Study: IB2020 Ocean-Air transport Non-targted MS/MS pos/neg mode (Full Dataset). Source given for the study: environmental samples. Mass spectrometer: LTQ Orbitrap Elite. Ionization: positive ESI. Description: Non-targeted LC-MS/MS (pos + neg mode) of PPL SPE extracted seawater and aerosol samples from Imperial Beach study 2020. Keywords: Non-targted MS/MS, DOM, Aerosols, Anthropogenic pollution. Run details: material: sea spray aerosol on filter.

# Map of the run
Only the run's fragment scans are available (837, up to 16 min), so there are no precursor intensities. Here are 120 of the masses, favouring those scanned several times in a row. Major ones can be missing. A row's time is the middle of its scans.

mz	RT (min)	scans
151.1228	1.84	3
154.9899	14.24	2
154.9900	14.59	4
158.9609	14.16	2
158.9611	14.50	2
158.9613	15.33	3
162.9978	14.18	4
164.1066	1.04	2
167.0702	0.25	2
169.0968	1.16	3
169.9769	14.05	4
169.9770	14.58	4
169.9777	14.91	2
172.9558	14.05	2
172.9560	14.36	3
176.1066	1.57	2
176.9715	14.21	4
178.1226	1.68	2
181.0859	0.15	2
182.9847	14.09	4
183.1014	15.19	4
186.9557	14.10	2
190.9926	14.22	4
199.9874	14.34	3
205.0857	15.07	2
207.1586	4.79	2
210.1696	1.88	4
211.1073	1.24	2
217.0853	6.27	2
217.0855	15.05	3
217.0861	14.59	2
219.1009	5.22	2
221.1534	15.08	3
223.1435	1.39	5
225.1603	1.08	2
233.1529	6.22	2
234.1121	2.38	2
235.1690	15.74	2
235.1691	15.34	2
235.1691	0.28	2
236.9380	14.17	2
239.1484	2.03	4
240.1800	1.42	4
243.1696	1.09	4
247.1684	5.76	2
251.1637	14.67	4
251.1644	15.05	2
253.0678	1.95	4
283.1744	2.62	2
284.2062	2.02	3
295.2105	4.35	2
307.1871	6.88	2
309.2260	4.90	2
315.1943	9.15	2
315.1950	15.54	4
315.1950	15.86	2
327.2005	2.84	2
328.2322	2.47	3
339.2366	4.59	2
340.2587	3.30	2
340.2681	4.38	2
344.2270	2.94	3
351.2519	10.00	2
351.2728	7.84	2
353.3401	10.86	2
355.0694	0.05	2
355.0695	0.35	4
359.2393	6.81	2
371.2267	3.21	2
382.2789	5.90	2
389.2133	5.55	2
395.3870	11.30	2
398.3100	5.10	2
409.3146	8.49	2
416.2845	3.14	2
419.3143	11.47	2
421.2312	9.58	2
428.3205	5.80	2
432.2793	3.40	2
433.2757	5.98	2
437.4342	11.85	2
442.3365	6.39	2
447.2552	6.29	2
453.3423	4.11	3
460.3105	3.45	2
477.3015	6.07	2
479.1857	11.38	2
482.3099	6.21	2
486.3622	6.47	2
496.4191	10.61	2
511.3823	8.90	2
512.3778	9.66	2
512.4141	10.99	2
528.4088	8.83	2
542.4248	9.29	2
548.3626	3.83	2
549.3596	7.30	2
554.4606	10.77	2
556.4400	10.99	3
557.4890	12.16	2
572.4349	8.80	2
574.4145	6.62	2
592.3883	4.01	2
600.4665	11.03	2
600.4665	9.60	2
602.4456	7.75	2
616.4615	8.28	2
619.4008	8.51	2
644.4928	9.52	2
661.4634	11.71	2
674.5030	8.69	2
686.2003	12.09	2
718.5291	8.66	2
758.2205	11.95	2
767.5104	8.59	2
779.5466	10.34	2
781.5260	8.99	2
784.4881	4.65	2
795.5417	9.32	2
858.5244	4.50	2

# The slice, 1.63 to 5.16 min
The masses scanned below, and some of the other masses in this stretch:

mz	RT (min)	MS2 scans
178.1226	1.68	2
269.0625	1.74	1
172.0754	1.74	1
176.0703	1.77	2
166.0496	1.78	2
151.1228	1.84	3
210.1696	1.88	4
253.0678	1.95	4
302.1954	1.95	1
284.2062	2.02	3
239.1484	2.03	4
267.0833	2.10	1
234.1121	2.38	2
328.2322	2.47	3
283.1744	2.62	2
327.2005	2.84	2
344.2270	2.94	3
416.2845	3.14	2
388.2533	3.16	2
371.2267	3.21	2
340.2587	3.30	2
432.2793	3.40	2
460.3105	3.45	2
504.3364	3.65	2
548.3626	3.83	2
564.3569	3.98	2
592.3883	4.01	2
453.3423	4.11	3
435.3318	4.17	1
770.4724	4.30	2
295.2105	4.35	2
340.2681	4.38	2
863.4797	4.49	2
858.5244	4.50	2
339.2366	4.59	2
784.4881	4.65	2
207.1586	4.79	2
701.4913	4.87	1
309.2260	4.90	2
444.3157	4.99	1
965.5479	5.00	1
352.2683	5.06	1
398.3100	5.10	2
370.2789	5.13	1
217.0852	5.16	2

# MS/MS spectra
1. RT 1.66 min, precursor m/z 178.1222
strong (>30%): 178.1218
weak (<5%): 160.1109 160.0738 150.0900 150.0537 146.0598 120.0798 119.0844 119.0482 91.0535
Composition C11H16NO+; not identified further. Confidence 0.91.
Assigned peaks:
178.1218: precursor
160.1109: C11H14N+ (loss of H2O)
150.0900: C9H12NO+ (loss of C2H4)
120.0798: C8H10N+ (loss of C3H6O)
119.0844: C9H11+ (loss of C2H5NO)
119.0482: C8H7O+ (loss of C3H9N)
91.0535: C7H7+ (loss of C4H9NO)

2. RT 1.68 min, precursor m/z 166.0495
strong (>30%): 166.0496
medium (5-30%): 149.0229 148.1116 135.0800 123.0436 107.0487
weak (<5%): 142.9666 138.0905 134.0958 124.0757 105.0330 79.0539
Composition C8H8NO3+; not identified further. Confidence 1.00.
Assigned peaks:
166.0496: precursor
149.0229: C8H5O3+ (loss of NH3)
123.0436: C7H7O2+ (loss of HNCO)
107.0487: C7H7O+ (loss of CHNO2)
105.0330: C7H5O+ (loss of CH3NO2)
79.0539: C6H7+ (loss of C2HNO3)

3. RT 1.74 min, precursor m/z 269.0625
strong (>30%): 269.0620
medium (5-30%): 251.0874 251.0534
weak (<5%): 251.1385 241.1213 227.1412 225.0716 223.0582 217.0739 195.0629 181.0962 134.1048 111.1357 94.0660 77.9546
Composition C10H14NaO7+; not identified further. A better scan would help confirm this.

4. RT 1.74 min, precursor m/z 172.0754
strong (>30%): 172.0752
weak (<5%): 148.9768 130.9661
Best ion formula, uncertain: C11H10NO+. Another ion of the same compound would help confirm this.

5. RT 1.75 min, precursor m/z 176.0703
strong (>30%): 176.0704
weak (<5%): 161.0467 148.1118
Ion C10H10NO2+, likely [M+H]+ of C10H9NO2; structure open. Confidence 0.84.
Ranked candidates for C10H9NO2 [M+H]+:
4-Hydroxy-1-methyl-2-quinolone, Cn1c(=O)cc(O)c2ccccc21: 23%
4-Methoxy-1H-quinolin-2-one, COc1cc(O)nc2ccccc12: 5%
not listed: 72%
Assigned peaks:
176.0704: precursor
161.0467: C9H7NO2+•

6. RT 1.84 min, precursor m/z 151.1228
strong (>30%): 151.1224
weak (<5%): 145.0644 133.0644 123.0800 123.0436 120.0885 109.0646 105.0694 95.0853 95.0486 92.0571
Fragments with one fitting formula: 105.0694 C8H9+, 95.0853 C7H11+.

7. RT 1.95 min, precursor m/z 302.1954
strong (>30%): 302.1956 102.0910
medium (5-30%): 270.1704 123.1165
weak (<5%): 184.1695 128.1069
[M+H]+ of C15H27NO5; best candidate, uncertain: CC1(C)CC(OC(=O)CCC(=O)O)CC(C)(C)N1CCO. Confidence 0.63.
Ranked candidates for C15H27NO5 [M+H]+:
CC1(C)CC(OC(=O)CCC(=O)O)CC(C)(C)N1CCO: 63%
CC1(C)CC(O)CC(C)(C)N1CCOC(=O)CCC(=O)O: 5%
CCON1C(C)(C)CC(OC(=O)CCC(=O)O)CC1(C)C: 4%
CC(O)N1C(C)(C)CC(OC(=O)CCC(=O)O)CC1(C)C: 3%
not listed: 25%
Assigned peaks:
302.1956: precursor
184.1695: C11H22NO+
128.1069: C7H14NO+
123.1165: C9H15+
102.0910: C5H12NO+

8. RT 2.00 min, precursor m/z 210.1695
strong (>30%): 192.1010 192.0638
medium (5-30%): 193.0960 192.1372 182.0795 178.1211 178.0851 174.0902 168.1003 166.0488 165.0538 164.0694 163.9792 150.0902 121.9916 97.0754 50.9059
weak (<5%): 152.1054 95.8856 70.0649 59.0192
Best ion formula, uncertain: C9H24NO4+. Another ion of the same compound would help confirm this.

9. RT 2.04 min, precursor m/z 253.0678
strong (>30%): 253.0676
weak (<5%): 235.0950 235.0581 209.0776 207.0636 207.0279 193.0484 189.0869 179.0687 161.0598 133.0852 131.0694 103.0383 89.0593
Ion C10H14NaO6+, likely [M+Na]+ of C10H14O6; structure open. Confidence 0.83.
Assigned peaks:
253.0676: precursor
209.0776: C9H14NaO4+ (loss of CO2)
193.0484: C10H9O4+
179.0687: C10H11O3+
161.0598: C10H9O2+
133.0852: C6H13O3+
131.0694: C6H11O3+
103.0383: C4H7O3+
89.0593: C4H9O2+

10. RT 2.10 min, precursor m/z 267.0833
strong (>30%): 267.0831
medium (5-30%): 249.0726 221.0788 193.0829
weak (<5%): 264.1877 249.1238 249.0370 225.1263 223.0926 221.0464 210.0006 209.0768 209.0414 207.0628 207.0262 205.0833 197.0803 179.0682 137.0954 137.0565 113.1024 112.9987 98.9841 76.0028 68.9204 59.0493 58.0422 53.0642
Best ion formula, uncertain: C11H16NaO6+. Confidence 0.82.
Assigned peaks:
267.0831: precursor
249.0726: C11H14NaO5+ (loss of H2O)
223.0926: C10H16NaO4+ (loss of CO2)
209.0768: C9H14NaO4+ (loss of C2H2O2)
209.0414: C8H10NaO5+ (loss of C3H6O)
207.0628: C9H12NaO4+ (loss of C2H4O2)
207.0262: C8H8NaO5+ (loss of C3H8O)
205.0833: C10H14NaO3+ (loss of CH2O3)
197.0803: C10H13O4+ (loss of CH3NaO2)
193.0829: C9H14NaO3+ (loss of C2H2O3)
179.0682: C8H12NaO3+ (loss of C3H4O3)
137.0954: C9H13O+
137.0565: C6H10NaO2+
59.0493: C3H7O+

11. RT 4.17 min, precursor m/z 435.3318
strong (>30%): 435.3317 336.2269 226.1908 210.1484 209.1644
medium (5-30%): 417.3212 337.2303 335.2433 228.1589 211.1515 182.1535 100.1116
Best ion formula, uncertain: C24H43N4O3+. Confidence 0.80.
Assigned peaks:
435.3317: precursor
417.3212: C24H41N4O2+ (loss of H2O)
336.2269: C18H30N3O3+ (loss of C6H13N)
335.2433: C18H31N4O2+
228.1589: C12H22NO3+
226.1908: C12H24N3O+
210.1484: C12H20NO2+
209.1644: C12H21N2O+
182.1535: C11H20NO+
100.1116: C6H14N+

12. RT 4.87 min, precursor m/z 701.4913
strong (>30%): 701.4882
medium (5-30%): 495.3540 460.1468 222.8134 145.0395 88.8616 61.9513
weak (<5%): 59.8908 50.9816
Best ion formula, uncertain: C36H66N6NaO6+. Another ion of the same compound would help confirm this.

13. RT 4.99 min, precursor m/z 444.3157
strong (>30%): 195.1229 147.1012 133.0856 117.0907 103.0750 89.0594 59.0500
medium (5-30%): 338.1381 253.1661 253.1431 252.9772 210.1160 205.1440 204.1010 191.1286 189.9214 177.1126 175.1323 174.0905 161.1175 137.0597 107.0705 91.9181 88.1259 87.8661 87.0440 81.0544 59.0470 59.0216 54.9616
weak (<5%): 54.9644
Ion C20H46NO9+, likely [M+NH4]+ of C20H42O9; structure open. Confidence 0.94.
Ranked candidates for C20H42O9 [M+NH4]+:
CC(CO)OCC(C)OCC(C)OCC(C)OCCOCCOCCOCCO (in silico): 15%
CC(O)COC(C)COC(C)COC(C)COCCOCCOCCOCCO (in silico): 4%
not listed: 81%
Assigned peaks:
204.1010: C12H14NO2+
195.1229: C8H19O5+
175.1323: C9H19O3+
174.0905: C11H12NO+
161.1175: C8H17O3+
147.1012: C7H15O3+
137.0597: C8H9O2+
133.0856: C6H13O3+
117.0907: C6H13O2+
107.0705: C4H11O3+
103.0750: C5H11O2+
89.0594: C4H9O2+
87.0440: C4H7O2+

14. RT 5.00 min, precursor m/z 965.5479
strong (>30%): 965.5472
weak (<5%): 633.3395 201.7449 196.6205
Composition C42H86NaO22+; not identified further. Another ion of the same compound would help confirm this.

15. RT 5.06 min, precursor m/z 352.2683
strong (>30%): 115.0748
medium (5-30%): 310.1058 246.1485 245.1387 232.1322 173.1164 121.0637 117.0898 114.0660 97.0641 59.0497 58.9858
Ion C17H38NO6+, likely [M+NH4]+ of C17H34O6; structure open. Confidence 0.73.
Assigned peaks:
173.1164: C9H17O3+
121.0637: C8H9O+
117.0898: C6H13O2+
115.0748: C6H11O2+
97.0641: C6H9O+
59.0497: C3H7O+

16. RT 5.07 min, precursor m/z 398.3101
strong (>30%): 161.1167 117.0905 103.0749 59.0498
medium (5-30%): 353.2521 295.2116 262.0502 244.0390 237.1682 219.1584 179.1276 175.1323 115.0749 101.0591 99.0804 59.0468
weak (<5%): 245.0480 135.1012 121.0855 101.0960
Ion C19H44NO7+, likely [M+NH4]+ of C19H40O7; structure open. Confidence 0.82.
Assigned peaks:
353.2521: C17H37O7+ (loss of C2H7N)
237.1682: C11H25O5+
179.1276: C8H19O4+
175.1323: C9H19O3+
161.1167: C8H17O3+
135.1012: C6H15O3+
121.0855: C5H13O3+
117.0905: C6H13O2+
115.0749: C6H11O2+
103.0749: C5H11O2+
101.0960: C6H13O+
101.0591: C5H9O2+
99.0804: C6H11O+
59.0498: C3H7O+

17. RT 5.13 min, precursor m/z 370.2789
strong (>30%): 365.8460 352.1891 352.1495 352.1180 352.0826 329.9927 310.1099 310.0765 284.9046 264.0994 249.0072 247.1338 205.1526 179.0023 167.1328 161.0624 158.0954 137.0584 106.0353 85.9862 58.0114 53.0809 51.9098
Composition C17H40NO7+; not identified further. Another ion of the same compound would help confirm this.

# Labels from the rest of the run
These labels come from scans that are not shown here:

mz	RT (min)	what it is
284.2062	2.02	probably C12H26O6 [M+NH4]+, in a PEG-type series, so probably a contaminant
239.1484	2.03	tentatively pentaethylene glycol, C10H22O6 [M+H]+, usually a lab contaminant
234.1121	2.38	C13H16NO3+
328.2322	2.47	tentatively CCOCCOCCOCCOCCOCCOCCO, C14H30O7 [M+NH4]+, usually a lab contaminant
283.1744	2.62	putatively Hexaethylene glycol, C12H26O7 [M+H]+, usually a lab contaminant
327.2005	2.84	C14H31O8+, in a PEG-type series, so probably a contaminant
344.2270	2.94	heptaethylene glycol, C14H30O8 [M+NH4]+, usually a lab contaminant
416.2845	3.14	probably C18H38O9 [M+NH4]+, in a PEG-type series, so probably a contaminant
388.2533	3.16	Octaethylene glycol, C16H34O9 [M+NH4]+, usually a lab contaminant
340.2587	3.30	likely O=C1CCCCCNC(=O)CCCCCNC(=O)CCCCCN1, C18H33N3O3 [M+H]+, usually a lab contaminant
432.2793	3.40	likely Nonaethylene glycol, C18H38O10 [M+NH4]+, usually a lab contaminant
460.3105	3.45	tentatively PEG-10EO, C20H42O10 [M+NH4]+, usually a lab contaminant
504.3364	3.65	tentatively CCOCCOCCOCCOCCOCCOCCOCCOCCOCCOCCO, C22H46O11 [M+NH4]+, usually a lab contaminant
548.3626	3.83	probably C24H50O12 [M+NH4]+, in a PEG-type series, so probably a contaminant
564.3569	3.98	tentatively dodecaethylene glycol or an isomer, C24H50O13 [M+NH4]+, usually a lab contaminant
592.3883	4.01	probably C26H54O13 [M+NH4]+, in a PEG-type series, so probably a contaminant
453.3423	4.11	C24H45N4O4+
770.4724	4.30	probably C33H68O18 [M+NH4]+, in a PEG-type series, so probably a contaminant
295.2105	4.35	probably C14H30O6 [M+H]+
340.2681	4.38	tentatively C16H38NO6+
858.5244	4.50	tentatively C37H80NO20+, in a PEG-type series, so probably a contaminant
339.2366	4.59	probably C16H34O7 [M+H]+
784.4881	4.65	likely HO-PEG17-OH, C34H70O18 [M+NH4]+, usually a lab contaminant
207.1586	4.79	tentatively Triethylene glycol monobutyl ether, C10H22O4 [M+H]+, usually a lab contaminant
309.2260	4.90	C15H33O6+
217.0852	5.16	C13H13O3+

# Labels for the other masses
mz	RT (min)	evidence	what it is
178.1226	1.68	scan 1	C11H16NO+
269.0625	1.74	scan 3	probably C10H14NaO7+
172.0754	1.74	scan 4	tentatively C11H10NO+
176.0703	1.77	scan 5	probably C10H9NO2 [M+H]+
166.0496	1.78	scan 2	C8H8NO3+
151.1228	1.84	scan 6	unknown
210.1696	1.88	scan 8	tentatively C9H24NO4+
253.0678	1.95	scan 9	probably C10H14O6 [M+Na]+
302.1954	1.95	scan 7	tentatively CC1(C)CC(OC(=O)CCC(=O)O)CC(C)(C)N1CCO, C15H27NO5 [M+H]+, usually a lab contaminant
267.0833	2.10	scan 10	tentatively C11H16NaO6+
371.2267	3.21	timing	probably [M+H]+ of the molecule that gives 388.2533 (Octaethylene glycol), usually a lab contaminant
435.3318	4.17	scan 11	tentatively C24H43N4O3+
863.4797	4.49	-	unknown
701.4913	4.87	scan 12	tentatively C36H66N6NaO6+
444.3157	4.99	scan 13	probably C20H42O9 [M+NH4]+
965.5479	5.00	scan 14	probably C42H86NaO22+
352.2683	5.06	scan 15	probably C17H34O6 [M+NH4]+
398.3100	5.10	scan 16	probably C19H40O7 [M+NH4]+
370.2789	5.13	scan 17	probably C17H40NO7+

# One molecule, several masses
- At 3.16 min, 2 masses probably come from one molecule, Octaethylene glycol (C16H34O9), usually a lab contaminant: 388.2533 [M+NH4]+ and 371.2267 [M+H]+.